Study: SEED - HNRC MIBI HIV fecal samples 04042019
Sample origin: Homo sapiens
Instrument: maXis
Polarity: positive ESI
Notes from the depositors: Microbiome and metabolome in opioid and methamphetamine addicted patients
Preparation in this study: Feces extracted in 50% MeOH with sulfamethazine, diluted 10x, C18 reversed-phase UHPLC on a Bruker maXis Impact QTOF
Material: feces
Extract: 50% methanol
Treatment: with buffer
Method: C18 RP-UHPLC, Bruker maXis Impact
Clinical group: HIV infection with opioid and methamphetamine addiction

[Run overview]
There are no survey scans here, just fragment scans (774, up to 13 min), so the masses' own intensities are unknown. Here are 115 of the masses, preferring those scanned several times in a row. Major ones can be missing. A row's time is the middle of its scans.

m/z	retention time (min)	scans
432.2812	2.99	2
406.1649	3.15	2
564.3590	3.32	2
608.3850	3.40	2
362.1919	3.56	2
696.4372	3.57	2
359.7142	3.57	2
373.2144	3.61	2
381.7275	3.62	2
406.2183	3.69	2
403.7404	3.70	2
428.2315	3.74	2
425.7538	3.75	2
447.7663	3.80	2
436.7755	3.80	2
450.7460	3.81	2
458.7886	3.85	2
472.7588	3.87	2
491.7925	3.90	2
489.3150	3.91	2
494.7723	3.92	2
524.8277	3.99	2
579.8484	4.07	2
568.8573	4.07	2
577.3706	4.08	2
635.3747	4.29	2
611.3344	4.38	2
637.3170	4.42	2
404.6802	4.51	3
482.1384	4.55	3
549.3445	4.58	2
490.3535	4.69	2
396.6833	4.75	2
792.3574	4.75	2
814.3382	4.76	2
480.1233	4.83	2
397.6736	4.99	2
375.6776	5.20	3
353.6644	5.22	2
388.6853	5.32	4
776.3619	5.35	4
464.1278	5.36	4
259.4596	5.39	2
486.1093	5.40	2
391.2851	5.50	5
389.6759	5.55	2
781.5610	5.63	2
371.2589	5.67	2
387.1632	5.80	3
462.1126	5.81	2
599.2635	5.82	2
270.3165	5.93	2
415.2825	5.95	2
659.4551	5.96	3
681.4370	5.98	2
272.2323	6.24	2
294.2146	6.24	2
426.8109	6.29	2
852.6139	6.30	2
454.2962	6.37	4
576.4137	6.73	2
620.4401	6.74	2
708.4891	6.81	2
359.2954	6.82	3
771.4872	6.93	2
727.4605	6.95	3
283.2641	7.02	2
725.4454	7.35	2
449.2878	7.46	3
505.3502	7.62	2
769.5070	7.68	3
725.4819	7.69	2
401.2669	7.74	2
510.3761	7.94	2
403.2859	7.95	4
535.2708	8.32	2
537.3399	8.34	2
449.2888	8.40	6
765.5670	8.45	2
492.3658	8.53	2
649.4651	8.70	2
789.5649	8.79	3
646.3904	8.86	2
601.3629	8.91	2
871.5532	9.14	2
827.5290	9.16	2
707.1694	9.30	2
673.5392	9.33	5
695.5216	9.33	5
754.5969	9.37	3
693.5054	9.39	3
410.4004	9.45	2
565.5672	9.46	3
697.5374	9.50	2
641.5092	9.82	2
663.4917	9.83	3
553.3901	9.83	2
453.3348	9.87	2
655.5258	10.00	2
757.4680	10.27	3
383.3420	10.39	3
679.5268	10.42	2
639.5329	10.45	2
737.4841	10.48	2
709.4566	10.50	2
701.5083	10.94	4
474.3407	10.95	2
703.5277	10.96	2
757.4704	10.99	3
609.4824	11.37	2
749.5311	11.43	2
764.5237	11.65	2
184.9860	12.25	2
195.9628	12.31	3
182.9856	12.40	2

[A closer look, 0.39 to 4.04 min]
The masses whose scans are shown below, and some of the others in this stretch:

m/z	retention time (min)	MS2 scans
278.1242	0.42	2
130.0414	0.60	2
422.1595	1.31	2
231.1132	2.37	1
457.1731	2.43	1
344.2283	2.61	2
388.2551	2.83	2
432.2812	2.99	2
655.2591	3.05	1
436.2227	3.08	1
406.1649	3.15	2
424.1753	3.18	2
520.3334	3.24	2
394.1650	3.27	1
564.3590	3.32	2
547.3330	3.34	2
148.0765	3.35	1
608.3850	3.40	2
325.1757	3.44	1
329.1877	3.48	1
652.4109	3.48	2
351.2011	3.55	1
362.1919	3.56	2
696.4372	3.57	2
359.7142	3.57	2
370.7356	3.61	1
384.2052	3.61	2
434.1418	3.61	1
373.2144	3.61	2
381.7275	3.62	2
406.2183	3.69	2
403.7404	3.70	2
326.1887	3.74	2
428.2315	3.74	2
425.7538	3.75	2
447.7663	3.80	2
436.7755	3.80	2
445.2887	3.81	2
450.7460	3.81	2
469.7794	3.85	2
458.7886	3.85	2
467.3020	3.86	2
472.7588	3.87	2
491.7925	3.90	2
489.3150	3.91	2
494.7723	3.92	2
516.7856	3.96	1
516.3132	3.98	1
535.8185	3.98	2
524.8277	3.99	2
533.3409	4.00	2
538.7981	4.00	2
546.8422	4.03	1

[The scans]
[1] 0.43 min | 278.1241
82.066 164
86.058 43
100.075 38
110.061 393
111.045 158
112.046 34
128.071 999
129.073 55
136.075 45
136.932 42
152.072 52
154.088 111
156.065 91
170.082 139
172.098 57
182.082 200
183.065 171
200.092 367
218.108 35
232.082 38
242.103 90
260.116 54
Ion C11H20NO7+, likely [M+H]+ of C11H19NO7; structure open.
Peaks: 82.066 C5H8N+ | 110.061 C6H8NO+ | 111.045 C6H7O2+ | 128.071 C6H10NO2+ | 152.072 C8H10NO2+ | 170.082 C8H12NO3+ | 182.082 C9H12NO3+ | 183.065 C9H11O4+ | 200.092 C9H14NO4+ (C2H6O3 lost) | 242.103 C11H16NO5+ (2 H2O lost)

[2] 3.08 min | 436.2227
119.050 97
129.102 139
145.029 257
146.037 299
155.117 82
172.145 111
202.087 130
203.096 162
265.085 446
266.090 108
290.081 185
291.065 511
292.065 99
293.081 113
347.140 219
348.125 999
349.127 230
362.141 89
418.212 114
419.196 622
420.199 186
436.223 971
Ion C25H30N3O4+, likely [M+H]+ of C25H29N3O4; structure open.
Chance of each structure for C25H29N3O4 [M+H]+: Cadabicine, O=C1C=Cc2ccc(O)c(c2)Oc2ccc(cc2)C=CC(=O)NCCCNCCCCN1: 0.28 | O=C1C=Cc2ccc(cc2)Oc2cc(ccc2O)C=CC(=O)NCCCNCCCCN1 (in silico): 0.08 | something else: 0.64
Peaks: 119.050 C8H7O+ | 129.102 C6H13N2O+ | 145.029 C9H5O2+ | 146.037 C9H6O2+• | 172.145 C8H18N3O+ | 202.087 C12H12NO2+ | 265.085 C15H11N3O2+• | 290.081 C18H12NO3+ | 293.081 C18H13O4+ | 347.140 C21H19N2O3+ (C4H11NO lost) | 348.125 C21H18NO4+ (C4H12N2 lost) | 362.141 C22H20NO4+ (C3H10N2 lost) | 418.212 C25H28N3O3+ (H2O lost) | 419.196 C25H27N2O4+ (NH3 lost) | 436.223 precursor

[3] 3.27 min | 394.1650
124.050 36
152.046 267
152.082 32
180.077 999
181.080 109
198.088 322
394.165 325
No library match. Tentative formulas, best first: C15H28N3O7S+ 0.43.

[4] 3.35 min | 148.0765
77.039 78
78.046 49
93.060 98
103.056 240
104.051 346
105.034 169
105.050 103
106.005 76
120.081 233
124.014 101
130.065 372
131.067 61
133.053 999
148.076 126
Tentatively 3-methyl-2-oxindole, CC1C(O)=Nc2ccccc21 (C9H9NO, [M+H]+). Likely class: Indoles and derivatives.
Chance of each structure for C9H9NO [M+H]+: 3-methyl-2-oxindole, CC1C(O)=Nc2ccccc21: 0.63 | 2-methyl-1H-indol-3-ol, Cc1[nH]c2ccccc2c1O: 0.06 | something else: 0.31
Peaks: 77.039 C6H5+ (C3H5NO lost) | 103.056 C8H7+ (CH3NO lost) | 104.051 C7H6N+ (C2H4O lost) | 105.034 C7H5O+ (C2H5N lost) | 120.081 C8H10N+ (CO lost) | 130.065 C9H8N+ (H2O lost) | 133.053 C8H7NO+• | 148.076 precursor

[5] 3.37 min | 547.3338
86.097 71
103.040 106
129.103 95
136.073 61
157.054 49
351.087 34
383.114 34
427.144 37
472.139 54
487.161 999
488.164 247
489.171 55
Tentative composition C24H51O13+. Some main peaks are unassigned, so the spectrum may be mixed.

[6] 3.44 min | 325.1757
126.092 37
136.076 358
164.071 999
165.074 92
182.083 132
Tentative composition C16H25N2O5+. The call may need more than this one scan.
Peaks: 136.076 C8H10NO+ | 164.071 C9H10NO2+ | 182.083 C9H12NO3+

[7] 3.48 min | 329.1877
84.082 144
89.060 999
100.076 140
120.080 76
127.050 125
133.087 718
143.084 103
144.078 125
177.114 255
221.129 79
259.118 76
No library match. No formula scored well. By mass alone: 100.076 C5H10NO+, 89.060 C4H9O2+, 84.082 C5H10N+.

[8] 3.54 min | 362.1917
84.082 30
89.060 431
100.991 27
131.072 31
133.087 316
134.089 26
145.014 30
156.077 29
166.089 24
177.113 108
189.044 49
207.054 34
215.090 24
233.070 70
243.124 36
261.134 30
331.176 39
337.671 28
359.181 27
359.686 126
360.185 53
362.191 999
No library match. No formula scored well. By mass alone: 156.077 C6H10N3O2+, 145.014 C5H5O5+, 133.087 C6H13O3+, 89.060 C4H9O2+, 84.082 C5H10N+.

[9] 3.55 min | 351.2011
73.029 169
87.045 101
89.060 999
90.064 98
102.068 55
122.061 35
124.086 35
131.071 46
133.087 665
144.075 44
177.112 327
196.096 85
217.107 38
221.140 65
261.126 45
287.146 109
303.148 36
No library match. Tentative formulas, best first: C16H31O8+ 0.45. By mass alone: 133.087 C6H13O3+, 89.060 C4H9O2+, 73.029 C3H5O2+.

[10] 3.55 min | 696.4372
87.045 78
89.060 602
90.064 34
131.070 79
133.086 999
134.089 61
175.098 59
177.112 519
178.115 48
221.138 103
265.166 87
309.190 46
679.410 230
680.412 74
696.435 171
Likely HO-PEG15-OH, OCCOCCOCCOCCOCCOCCOCCOCCOCCOCCOCCOCCOCCOCCOCCO (C30H62O16, [M+NH4]+). Likely class: Organooxygen compounds.
Chance of each structure for C30H62O16 [M+NH4]+: HO-PEG15-OH, OCCOCCOCCOCCOCCOCCOCCOCCOCCOCCOCCOCCOCCOCCOCCO: 0.76 | something else: 0.24
Peaks: 87.045 C4H7O2+ | 89.060 C4H9O2+ | 131.070 C6H11O3+ | 133.086 C6H13O3+ | 175.098 C8H15O4+ | 177.112 C8H17O4+ | 221.138 C10H21O5+ | 265.166 C12H25O6+ | 679.410 C30H63O16+ (NH3 lost) | 696.435 precursor

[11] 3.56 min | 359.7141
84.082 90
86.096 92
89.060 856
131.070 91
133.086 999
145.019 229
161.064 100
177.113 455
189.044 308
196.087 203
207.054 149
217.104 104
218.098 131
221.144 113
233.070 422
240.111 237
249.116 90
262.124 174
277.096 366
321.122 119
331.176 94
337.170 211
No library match. No formula scored well. By mass alone: 89.060 C4H9O2+, 84.082 C5H10N+.

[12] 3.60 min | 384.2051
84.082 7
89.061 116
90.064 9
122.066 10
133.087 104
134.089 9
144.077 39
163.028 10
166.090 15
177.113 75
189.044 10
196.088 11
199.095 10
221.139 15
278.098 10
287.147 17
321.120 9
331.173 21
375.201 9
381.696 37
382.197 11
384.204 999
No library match. No formula scored well. By mass alone: 144.077 C5H10N3O2+, 133.087 C6H13O3+, 89.061 C4H9O2+, 84.082 C5H10N+.

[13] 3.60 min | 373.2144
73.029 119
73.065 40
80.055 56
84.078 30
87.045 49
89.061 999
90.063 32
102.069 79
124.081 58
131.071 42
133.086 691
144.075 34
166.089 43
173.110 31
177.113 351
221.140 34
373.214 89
Reads as magnesium adduct ion (MgC17H35NO4S+).

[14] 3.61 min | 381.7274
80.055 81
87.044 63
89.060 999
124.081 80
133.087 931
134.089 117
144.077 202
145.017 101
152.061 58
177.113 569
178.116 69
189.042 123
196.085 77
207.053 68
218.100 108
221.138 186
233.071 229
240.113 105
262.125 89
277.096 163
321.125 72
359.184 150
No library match. No formula scored well. By mass alone: 144.077 C5H10N3O2+, 133.087 C6H13O3+, 89.060 C4H9O2+, 87.044 C4H7O2+.

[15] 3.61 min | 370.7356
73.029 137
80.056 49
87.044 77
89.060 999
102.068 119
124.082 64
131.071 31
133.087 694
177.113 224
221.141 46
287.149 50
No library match. No formula scored well. By mass alone: 133.087 C6H13O3+, 89.060 C4H9O2+, 87.044 C4H7O2+, 73.029 C3H5O2+.

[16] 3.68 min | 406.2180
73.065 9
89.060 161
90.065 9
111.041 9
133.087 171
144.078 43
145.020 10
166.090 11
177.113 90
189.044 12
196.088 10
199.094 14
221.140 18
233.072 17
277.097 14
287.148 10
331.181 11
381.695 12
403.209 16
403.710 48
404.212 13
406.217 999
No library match. No formula scored well. By mass alone: 133.087 C6H13O3+, 89.060 C4H9O2+.

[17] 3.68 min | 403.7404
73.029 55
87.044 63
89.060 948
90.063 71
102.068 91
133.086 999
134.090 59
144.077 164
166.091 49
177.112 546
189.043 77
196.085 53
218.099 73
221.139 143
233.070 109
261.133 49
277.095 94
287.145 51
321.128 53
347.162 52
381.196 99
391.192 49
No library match. No formula scored well. By mass alone: 144.077 C5H10N3O2+, 133.086 C6H13O3+, 89.060 C4H9O2+, 87.044 C4H7O2+, 73.029 C3H5O2+.

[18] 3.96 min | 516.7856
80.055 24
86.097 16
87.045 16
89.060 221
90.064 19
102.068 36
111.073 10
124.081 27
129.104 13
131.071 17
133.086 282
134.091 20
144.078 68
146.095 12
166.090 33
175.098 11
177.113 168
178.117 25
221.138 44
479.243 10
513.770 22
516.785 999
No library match. No formula scored well. By mass alone: 133.086 C6H13O3+, 131.071 C6H11O3+, 89.060 C4H9O2+, 87.045 C4H7O2+, 86.097 C5H12N+.

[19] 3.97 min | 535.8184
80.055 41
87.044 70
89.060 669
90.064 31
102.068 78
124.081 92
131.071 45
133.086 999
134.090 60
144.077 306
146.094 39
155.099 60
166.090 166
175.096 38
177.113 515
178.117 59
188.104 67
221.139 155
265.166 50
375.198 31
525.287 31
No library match. No formula scored well. By mass alone: 144.077 C5H10N3O2+, 89.060 C4H9O2+, 87.044 C4H7O2+.

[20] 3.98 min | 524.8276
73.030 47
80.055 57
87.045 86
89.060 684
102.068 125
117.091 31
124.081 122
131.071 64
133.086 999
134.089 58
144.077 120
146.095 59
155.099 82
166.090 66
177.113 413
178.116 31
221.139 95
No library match. No formula scored well. By mass alone: 144.077 C5H10N3O2+, 131.071 C6H11O3+, 89.060 C4H9O2+, 87.045 C4H7O2+.

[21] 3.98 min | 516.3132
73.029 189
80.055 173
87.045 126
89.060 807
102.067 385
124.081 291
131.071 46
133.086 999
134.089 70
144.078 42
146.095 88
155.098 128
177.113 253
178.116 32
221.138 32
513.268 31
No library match. No formula scored well. By mass alone: 133.086 C6H13O3+, 89.060 C4H9O2+, 87.045 C4H7O2+, 73.029 C3H5O2+.

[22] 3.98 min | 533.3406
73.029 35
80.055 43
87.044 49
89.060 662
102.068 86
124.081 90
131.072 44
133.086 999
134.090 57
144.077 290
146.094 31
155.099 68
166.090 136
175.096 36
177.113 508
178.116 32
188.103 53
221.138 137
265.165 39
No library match. No formula scored well. By mass alone: 144.077 C5H10N3O2+, 89.060 C4H9O2+.

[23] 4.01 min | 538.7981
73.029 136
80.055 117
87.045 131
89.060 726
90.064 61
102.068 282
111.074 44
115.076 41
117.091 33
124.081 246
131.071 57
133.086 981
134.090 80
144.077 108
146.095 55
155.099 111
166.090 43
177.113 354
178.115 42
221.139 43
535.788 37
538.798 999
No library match. No formula scored well. By mass alone: 144.077 C5H10N3O2+, 133.086 C6H13O3+, 131.071 C6H11O3+, 89.060 C4H9O2+, 87.045 C4H7O2+, 73.029 C3H5O2+.

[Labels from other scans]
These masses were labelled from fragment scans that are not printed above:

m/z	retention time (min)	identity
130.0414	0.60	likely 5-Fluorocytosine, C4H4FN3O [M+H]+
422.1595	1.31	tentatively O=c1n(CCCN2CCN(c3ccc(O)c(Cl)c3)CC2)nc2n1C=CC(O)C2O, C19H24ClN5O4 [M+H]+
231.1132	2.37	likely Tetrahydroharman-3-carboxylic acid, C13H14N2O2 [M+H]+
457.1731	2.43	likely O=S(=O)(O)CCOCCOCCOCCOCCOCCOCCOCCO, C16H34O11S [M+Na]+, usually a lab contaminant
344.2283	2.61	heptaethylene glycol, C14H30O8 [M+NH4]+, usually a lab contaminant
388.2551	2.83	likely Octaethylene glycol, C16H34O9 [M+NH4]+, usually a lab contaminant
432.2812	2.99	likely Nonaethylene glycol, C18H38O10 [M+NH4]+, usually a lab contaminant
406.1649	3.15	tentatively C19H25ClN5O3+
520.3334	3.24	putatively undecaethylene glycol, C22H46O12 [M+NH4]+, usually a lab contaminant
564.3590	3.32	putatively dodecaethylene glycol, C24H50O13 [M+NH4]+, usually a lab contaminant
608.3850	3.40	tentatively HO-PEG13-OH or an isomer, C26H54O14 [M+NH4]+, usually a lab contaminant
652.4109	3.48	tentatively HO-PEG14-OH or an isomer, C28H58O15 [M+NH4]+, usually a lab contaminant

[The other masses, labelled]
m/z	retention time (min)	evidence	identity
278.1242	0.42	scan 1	probably C11H19NO7 [M+H]+
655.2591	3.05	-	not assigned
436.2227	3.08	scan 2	probably C25H29N3O4 [M+H]+
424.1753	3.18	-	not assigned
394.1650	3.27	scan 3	not assigned
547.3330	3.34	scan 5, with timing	probably [M+H]+ of the molecule that gives 564.3590 (putatively dodecaethylene glycol), usually a lab contaminant
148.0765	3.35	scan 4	tentatively 3-methyl-2-oxindole, C9H9NO [M+H]+
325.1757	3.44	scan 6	tentatively C16H25N2O5+
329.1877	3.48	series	probably a PEG-type polymer or detergent, one of a series with steps of C2H4O
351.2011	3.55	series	probably a PEG-type polymer or detergent, one of a series with steps of C2H4O
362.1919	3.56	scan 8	not assigned
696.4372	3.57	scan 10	likely HO-PEG15-OH, C30H62O16 [M+NH4]+, usually a lab contaminant
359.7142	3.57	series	probably a PEG-type polymer or detergent, one of a series with steps of C2H4O
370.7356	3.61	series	probably a PEG-type polymer or detergent, one of a series with steps of C2H4O
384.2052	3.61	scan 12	not assigned
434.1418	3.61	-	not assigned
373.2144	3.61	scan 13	probably a magnesium adduct ion, in a PEG-type series, so probably a contaminant
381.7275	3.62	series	probably a PEG-type polymer or detergent, one of a series with steps of C2H4O
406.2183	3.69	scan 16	not assigned
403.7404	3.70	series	probably a PEG-type polymer or detergent, one of a series with steps of C2H4O
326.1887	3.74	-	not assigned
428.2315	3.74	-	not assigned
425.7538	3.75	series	probably a PEG-type polymer or detergent, one of a series with steps of C2H4O
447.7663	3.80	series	probably a PEG-type polymer or detergent, one of a series with steps of C2H4O
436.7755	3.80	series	probably a PEG-type polymer or detergent, one of a series with steps of C2H4O
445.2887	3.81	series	probably a PEG-type polymer or detergent, one of a series with steps of C2H4O
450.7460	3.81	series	probably a PEG-type polymer or detergent, one of a series with steps of C2H4O
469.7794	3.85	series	probably a PEG-type polymer or detergent, one of a series with steps of C2H4O
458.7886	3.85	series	probably a PEG-type polymer or detergent, one of a series with steps of C2H4O
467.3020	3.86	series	probably a PEG-type polymer or detergent, one of a series with steps of C2H4O
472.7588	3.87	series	probably a PEG-type polymer or detergent, one of a series with steps of C2H4O
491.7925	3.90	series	probably a PEG-type polymer or detergent, one of a series with steps of C2H4O
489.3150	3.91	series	probably a PEG-type polymer or detergent, one of a series with steps of C2H4O
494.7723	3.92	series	probably a PEG-type polymer or detergent, one of a series with steps of C2H4O
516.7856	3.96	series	probably a PEG-type polymer or detergent, one of a series with steps of C2H4O
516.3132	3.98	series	probably a PEG-type polymer or detergent, one of a series with steps of C2H4O
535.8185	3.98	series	probably a PEG-type polymer or detergent, one of a series with steps of C2H4O
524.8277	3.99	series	probably a PEG-type polymer or detergent, one of a series with steps of C2H4O
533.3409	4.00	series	probably a PEG-type polymer or detergent, one of a series with steps of C2H4O
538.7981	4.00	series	probably a PEG-type polymer or detergent, one of a series with steps of C2H4O
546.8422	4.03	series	probably a PEG-type polymer or detergent, one of a series with steps of C2H4O

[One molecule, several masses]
- At 3.32 min, 2 masses probably come from one molecule, putatively dodecaethylene glycol (C24H50O13), usually a lab contaminant: 564.3590 [M+NH4]+ and 547.3330 [M+H]+.